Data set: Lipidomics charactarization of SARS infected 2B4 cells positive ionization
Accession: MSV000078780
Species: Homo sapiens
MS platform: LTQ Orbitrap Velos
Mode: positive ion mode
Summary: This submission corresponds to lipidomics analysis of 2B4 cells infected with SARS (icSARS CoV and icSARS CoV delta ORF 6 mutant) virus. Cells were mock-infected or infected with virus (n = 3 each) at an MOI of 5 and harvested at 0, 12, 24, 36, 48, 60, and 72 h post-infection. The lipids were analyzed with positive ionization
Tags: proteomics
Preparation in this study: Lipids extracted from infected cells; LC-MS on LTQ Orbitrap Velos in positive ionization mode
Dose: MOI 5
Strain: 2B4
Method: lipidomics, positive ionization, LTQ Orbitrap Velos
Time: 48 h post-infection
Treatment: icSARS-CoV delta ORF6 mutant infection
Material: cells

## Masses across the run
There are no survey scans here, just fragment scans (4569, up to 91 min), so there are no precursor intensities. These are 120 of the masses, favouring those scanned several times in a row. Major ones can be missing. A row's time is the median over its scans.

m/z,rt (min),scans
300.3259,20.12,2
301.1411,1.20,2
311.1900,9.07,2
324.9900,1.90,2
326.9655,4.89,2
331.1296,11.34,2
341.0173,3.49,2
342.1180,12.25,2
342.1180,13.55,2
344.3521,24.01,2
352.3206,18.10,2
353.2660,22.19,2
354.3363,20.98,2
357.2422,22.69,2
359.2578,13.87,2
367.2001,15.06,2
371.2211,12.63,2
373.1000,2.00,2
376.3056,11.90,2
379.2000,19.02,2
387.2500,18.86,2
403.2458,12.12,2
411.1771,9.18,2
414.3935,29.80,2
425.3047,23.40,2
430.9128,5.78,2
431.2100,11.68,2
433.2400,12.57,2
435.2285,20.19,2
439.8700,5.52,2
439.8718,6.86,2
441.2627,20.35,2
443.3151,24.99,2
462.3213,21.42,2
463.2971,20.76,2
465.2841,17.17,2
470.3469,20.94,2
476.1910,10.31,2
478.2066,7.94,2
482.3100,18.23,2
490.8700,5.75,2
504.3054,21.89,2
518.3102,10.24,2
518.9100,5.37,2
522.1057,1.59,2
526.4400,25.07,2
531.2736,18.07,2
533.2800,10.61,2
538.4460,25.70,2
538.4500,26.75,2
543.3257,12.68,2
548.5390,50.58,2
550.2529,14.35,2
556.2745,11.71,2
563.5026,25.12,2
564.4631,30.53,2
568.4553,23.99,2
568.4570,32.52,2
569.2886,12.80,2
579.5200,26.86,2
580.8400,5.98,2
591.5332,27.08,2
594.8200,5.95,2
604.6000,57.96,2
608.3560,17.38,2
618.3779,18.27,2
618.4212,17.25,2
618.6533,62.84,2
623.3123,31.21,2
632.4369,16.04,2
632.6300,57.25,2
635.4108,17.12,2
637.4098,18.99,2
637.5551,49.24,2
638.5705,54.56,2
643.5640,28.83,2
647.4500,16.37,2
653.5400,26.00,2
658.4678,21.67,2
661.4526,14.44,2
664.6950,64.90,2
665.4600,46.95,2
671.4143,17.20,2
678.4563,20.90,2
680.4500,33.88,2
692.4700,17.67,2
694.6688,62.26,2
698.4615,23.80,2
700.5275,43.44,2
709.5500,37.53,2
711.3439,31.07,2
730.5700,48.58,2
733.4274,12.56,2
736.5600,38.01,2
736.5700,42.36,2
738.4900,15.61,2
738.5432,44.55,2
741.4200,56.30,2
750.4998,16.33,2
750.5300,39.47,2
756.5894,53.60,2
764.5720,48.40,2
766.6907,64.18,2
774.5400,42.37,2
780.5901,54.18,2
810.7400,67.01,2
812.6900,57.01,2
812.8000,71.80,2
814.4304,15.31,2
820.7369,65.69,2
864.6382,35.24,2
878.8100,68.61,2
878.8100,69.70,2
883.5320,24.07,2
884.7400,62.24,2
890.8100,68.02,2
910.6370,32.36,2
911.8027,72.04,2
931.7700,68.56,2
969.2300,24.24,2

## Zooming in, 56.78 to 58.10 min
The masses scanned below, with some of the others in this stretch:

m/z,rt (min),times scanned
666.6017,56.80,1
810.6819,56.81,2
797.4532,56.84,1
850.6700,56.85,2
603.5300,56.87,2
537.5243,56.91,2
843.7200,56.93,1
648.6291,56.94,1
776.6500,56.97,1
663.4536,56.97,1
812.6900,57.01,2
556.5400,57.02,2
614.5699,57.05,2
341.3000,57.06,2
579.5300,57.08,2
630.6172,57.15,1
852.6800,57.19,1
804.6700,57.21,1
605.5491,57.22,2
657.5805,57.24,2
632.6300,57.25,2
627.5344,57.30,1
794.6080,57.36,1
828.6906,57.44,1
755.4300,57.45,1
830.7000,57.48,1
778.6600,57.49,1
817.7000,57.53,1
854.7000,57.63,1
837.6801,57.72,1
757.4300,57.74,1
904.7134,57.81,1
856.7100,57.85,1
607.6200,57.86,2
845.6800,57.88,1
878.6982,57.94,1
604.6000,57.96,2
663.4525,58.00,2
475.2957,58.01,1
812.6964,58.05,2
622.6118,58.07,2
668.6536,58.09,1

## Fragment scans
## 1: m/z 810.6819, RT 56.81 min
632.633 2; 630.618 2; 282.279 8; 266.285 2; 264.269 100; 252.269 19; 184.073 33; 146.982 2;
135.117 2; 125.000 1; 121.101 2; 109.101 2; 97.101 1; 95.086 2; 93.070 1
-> Fragments are those of a hexosylceramide. Mass fits HexCer 18:1;O2/24:1, C48H91NO8, as [M+H]+.
Annotated peaks:
- 252.269 C17H34N+
- 264.269 C18H34N+
- 282.279 C18H36NO+

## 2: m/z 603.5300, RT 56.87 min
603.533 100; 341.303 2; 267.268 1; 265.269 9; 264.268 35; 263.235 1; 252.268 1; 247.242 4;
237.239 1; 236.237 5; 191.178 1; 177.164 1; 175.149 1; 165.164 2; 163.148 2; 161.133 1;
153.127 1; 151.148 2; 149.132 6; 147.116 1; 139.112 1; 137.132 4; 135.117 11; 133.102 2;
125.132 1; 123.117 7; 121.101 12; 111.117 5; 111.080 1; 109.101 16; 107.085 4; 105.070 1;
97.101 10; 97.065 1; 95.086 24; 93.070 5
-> Formula candidates: C34H71N2O6+, score 0.60. Under C34H71N2O6+: assigned ions: 264.268 C18H34N+, 247.242 C18H31+, 236.237 C16H30N+, 165.164 C12H21+, 163.148 C12H19+, 151.148 C11H19+, 149.132 C11H17+, 139.112 C9H15O+, 137.132 C10H17+, 135.117 C10H15+, 133.102 C10H13+, 123.117 C9H15+, 121.101 C9H13+, 111.117 C8H15+, 109.101 C8H13+, 107.085 C8H11+, 97.101 C7H13+, 95.086 C7H11+, 93.070 C7H9+. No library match.

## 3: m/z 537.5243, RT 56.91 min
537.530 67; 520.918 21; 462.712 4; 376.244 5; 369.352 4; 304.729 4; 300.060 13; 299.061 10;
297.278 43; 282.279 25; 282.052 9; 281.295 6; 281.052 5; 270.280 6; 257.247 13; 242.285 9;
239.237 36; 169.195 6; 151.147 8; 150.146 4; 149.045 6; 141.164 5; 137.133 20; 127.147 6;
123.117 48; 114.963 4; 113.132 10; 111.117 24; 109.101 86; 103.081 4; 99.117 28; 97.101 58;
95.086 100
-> Formula candidates: C35H69O3+, score 0.54. The first would be C35H68O3 as [M+H]+. Under C35H69O3+: assigned product ions: 297.278 C19H37O2+, 257.247 C16H33O2+, 239.237 C16H31O+, 169.195 C12H25+, 151.147 C11H19+, 141.164 C10H21+, 137.133 C10H17+, 127.147 C9H19+, 123.117 C9H15+, 113.132 C8H17+, 111.117 C8H15+, 109.101 C8H13+, 99.117 C7H15+, 97.101 C7H13+, 95.086 C7H11+. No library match.

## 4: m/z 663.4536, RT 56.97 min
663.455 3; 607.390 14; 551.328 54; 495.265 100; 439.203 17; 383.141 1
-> Level 2: Tris(2,4-di-tert-butylphenyl)phosphate | C42H63O4P | [M+H]+ | CC(C)(C)c1cc(C(C)(C)C)ccc1OP(=O)(Oc1ccc(C(C)(C)C)cc1C(C)(C)C)Oc1ccc(C(C)(C)C)cc1C(C)(C)C.
Annotated peaks:
- 383.141 C22H24O4P+
- 439.203 C26H32O4P+
- 495.265 C30H40O4P+
- 551.328 C34H48O4P+
- 607.390 C38H56O4P+
- 663.455 C42H64O4P+ precursor

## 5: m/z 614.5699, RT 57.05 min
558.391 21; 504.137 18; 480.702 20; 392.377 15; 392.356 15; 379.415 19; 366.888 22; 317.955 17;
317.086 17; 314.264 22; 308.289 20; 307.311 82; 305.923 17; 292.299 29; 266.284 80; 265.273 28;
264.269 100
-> Tentative composition C37H76NO5+.

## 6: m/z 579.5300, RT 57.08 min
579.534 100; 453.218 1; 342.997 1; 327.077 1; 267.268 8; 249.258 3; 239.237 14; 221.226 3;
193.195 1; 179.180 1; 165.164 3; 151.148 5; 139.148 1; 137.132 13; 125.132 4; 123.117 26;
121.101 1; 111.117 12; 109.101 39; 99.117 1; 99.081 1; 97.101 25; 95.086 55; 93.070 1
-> Tentative composition C37H71O4+.
Annotated peaks:
- 95.086 C7H11+
- 97.101 C7H13+
- 109.101 C8H13+
- 111.117 C8H15+
- 123.117 C9H15+
- 125.132 C9H17+
- 137.132 C10H17+
- 151.148 C11H19+
- 165.164 C12H21+
- 221.226 C16H29+
- 239.237 C16H31O+
- 249.258 C18H33+
- 267.268 C18H35O+
- 579.534 C37H71O4+ precursor

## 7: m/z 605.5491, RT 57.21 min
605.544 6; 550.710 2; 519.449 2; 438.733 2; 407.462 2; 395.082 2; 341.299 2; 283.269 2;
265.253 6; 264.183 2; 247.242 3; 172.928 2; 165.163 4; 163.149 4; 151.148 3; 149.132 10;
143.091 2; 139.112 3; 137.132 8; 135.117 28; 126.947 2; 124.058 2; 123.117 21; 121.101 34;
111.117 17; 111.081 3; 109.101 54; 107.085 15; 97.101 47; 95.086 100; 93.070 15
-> Ion C39H73O4+, likely [M+H-H2O]+ of C39H74O5; structure open. Confidence 0.93. Likely class: Glycerolipids.
Annotated peaks:
- 93.070 C7H9+
- 95.086 C7H11+
- 97.101 C7H13+
- 107.085 C8H11+
- 109.101 C8H13+
- 111.117 C8H15+
- 121.101 C9H13+
- 123.117 C9H15+
- 135.117 C10H15+
- 137.132 C10H17+
- 149.132 C11H17+
- 163.149 C12H19+
- 165.163 C12H21+
- 265.253 C18H33O+
- 605.544 C39H73O4+ precursor

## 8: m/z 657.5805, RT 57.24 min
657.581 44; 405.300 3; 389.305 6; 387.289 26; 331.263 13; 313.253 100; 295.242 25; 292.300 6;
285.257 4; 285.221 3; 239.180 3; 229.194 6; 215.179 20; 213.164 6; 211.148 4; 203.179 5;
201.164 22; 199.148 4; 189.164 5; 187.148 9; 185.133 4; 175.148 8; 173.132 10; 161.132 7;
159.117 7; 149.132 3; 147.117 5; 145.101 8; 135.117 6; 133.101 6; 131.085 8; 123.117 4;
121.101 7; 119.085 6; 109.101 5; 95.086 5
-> Ion formula C43H77O4+; adduct and structure open. Confidence 1.00.
Annotated peaks:
- 95.086 C7H11+
- 109.101 C8H13+
- 119.085 C9H11+
- 121.101 C9H13+
- 123.117 C9H15+
- 131.085 C10H11+
- 133.101 C10H13+
- 135.117 C10H15+
- 145.101 C11H13+
- 147.117 C11H15+
- 159.117 C12H15+
- 161.132 C12H17+
- 173.132 C13H17+
- 175.148 C13H19+
- 187.148 C14H19+
- 189.164 C14H21+
- 199.148 C15H19+
- 201.164 C15H21+
- 203.179 C15H23+
- 213.164 C16H21+
- 215.179 C16H23+
- 229.194 C17H25+
- 295.242 C22H31+
- 313.253 C22H33O+
- 331.263 C22H35O2+
- 387.289 C25H39O3+
- 389.305 C25H41O3+
- 657.581 C43H77O4+ precursor

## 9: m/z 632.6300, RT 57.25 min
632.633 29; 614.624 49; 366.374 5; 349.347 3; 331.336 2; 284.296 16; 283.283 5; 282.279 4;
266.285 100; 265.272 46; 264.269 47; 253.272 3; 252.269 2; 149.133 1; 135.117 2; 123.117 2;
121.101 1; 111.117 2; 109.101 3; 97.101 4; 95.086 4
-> ceramide; Cer 18:1;O2/24:0; C42H83NO3; [M+H-H2O]+. Double-bond positions are not determined.
Annotated peaks:
- 95.086 C7H11+
- 97.101 C7H13+
- 264.269 C18H34N+
- 266.285 C18H36N+
- 282.279 C18H36NO+
- 284.296 C18H38NO+
- 366.374 C24H48NO+
- 614.624 C42H80NO+
- 632.633 C42H82NO2+ precursor

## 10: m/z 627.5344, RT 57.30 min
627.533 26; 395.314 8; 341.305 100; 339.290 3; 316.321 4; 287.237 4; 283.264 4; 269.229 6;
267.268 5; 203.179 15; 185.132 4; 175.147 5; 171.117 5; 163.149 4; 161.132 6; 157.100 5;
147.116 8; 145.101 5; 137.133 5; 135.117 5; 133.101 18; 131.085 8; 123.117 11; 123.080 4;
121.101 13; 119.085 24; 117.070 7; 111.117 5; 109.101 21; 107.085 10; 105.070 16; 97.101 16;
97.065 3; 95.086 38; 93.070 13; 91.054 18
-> Ion C41H71O4+, likely [M+H-H2O]+ of C41H72O5; structure open. Confidence 0.95.
Annotated peaks:
- 91.054 C7H7+
- 93.070 C7H9+
- 95.086 C7H11+
- 97.101 C7H13+
- 105.070 C8H9+
- 107.085 C8H11+
- 109.101 C8H13+
- 111.117 C8H15+
- 117.070 C9H9+
- 119.085 C9H11+
- 121.101 C9H13+
- 123.080 C8H11O+
- 123.117 C9H15+
- 131.085 C10H11+
- 133.101 C10H13+
- 135.117 C10H15+
- 137.133 C10H17+
- 145.101 C11H13+
- 147.116 C11H15+
- 157.100 C12H13+
- 161.132 C12H17+
- 171.117 C13H15+
- 175.147 C13H19+
- 203.179 C15H23+
- 267.268 C18H35O+
- 283.264 C18H35O2+
- 341.305 C21H41O3+
- 395.314 C24H43O4+
- 627.533 C41H71O4+ precursor

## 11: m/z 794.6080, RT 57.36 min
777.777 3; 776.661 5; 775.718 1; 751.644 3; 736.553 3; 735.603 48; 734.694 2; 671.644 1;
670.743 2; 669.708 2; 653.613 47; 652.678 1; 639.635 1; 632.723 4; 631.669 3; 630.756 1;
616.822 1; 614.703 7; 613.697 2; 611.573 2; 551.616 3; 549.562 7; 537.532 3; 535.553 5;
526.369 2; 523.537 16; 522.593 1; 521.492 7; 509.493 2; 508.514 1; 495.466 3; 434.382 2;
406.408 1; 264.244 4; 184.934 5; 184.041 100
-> Tentative composition C46H85NO7P+. A better scan would help confirm this. Confidence 0.67.
Annotated peaks:
- 521.492 C34H65O3+
- 549.562 C37H73O2+
- 735.603 C45H84O5P+

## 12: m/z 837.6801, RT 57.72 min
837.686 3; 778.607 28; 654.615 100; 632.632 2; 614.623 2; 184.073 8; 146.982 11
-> Likely the lipid SM 42:1;O2 (C47H95N2O6P, [M+Na]+). Confidence 0.83.
Annotated peaks:
- 146.982 C2H5NaO4P+
- 778.607 C44H86NNaO6P+
- 837.686 C47H95N2NaO6P+ precursor

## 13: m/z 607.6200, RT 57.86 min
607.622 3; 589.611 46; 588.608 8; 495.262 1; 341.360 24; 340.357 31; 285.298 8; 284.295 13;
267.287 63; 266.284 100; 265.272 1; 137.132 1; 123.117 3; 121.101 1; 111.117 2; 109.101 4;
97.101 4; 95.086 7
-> Tentative composition C40H80NO2+. What was isolated is the M+1 isotope of that ion. Confidence 0.68.

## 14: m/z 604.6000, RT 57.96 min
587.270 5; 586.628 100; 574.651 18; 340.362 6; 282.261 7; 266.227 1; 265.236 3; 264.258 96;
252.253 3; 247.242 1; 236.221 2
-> Tentative composition C40H78NO2+. A better scan would help confirm this. Much of the strong signal is not assigned to this ion.

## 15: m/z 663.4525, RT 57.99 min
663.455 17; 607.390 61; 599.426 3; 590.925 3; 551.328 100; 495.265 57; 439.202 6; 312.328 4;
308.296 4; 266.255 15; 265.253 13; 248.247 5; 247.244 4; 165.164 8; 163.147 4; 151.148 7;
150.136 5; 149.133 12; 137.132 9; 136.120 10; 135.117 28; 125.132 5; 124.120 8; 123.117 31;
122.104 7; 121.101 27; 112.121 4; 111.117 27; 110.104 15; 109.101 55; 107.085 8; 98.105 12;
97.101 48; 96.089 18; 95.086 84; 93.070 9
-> Ion C42H64O4P+, likely [M+H]+ of C42H63O4P; structure open. A better scan would help confirm this. Confidence 0.89.
Candidates for C42H63O4P [M+H]+, with the chance of each:
- Tris(2,4-di-tert-butylphenyl)phosphate, CC(C)(C)c1ccc(OP(=O)(Oc2ccc(C(C)(C)C)cc2C(C)(C)C)Oc2ccc(C(C)(C)C)cc2C(C)(C)C)c(C(C)(C)C)c1: 10%
- not listed: 90%
Annotated peaks:
- 93.070 C7H9+
- 95.086 C7H11+
- 97.101 C7H13+
- 107.085 C8H11+
- 109.101 C8H13+
- 111.117 C8H15+
- 121.101 C9H13+
- 123.117 C9H15+
- 125.132 C9H17+
- 135.117 C10H15+
- 137.132 C10H17+
- 149.133 C11H17+
- 151.148 C11H19+
- 163.147 C12H19+
- 165.164 C12H21+
- 265.253 C18H33O+
- 439.202 C26H32O4P+
- 495.265 C30H40O4P+
- 551.328 C34H48O4P+
- 607.390 C38H56O4P+
- 663.455 C42H64O4P+ precursor

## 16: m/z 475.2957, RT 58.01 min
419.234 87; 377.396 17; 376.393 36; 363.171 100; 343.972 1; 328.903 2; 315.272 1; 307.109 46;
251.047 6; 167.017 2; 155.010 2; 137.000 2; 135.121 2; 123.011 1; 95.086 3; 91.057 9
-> Ion C28H44O4P+, likely [M+H]+ of C28H43O4P; structure open. Confidence 0.95.
Candidates for C28H43O4P [M+H]+, with the chance of each:
- bis(2,4-ditert-butylphenyl) hydrogen phosphate, CC(C)(C)c1ccc(OP(=O)(O)Oc2ccc(C(C)(C)C)cc2C(C)(C)C)c(C(C)(C)C)c1: 34%
- not listed: 66%
Annotated peaks:
- 251.047 C12H12O4P+
- 307.109 C16H20O4P+
- 363.171 C20H28O4P+
- 419.234 C24H36O4P+

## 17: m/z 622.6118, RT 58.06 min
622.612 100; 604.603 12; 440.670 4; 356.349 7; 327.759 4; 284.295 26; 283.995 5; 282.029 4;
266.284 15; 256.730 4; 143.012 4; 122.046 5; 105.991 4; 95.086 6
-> Tentatively the lipid Cer 40:1;O2 (C40H79NO3, [M+H]+). A better scan would help confirm this. Confidence 0.67.
Annotated peaks:
- 95.086 C7H11+
- 266.284 C18H36N+
- 284.295 C18H38NO+
- 604.603 C40H78NO2+
- 622.612 C40H80NO3+ precursor

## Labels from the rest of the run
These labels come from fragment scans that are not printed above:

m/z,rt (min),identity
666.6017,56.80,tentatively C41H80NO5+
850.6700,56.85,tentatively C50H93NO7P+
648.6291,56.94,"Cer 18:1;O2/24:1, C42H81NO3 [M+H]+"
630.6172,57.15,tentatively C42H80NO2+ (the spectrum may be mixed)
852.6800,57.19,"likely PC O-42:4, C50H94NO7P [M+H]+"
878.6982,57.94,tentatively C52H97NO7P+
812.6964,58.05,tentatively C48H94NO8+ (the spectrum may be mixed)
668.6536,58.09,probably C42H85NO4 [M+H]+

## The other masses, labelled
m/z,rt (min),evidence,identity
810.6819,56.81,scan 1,"HexCer 18:1;O2/24:1, C48H91NO8 [M+H]+"
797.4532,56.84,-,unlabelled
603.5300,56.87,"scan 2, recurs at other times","unlabelled (perhaps background, or a peak's tail)"
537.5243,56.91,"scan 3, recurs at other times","unlabelled (perhaps background, or a peak's tail)"
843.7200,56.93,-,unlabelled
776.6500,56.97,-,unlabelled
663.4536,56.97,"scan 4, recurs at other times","putatively Tris(2,4-di-tert-butylphenyl)phosphate, C42H63O4P [M+H]+, usually a lab contaminant (perhaps background, or a peak's tail)"
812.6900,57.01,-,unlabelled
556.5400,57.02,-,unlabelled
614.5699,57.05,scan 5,tentatively C37H76NO5+
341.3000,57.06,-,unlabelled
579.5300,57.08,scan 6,tentatively C37H71O4+
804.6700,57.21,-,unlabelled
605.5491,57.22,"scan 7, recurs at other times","probably C39H74O5 [M+H-H2O]+ (perhaps background, or a peak's tail)"
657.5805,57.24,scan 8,C43H77O4+
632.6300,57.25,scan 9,"Cer 18:1;O2/24:0, C42H83NO3 [M+H-H2O]+"
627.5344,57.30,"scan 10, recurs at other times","probably C41H72O5 [M+H-H2O]+ (perhaps background, or a peak's tail)"
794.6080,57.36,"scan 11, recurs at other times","tentatively C46H85NO7P+ (perhaps background, or a peak's tail)"
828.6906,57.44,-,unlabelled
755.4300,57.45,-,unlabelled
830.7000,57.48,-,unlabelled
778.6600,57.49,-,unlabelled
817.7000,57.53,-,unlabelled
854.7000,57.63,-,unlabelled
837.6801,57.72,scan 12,"likely SM 42:1;O2, C47H95N2O6P [M+Na]+"
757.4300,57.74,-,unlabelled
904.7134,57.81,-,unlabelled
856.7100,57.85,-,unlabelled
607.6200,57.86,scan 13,perhaps an isotope peak of C40H80NO2+
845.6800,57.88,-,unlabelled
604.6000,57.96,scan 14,tentatively C40H78NO2+ (the spectrum may be mixed)
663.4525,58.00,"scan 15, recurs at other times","probably C42H63O4P [M+H]+ (perhaps background, or a peak's tail)"
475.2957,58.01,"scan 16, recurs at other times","probably C28H43O4P [M+H]+ (perhaps background, or a peak's tail)"
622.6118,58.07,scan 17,"tentatively Cer 40:1;O2, C40H79NO3 [M+H]+"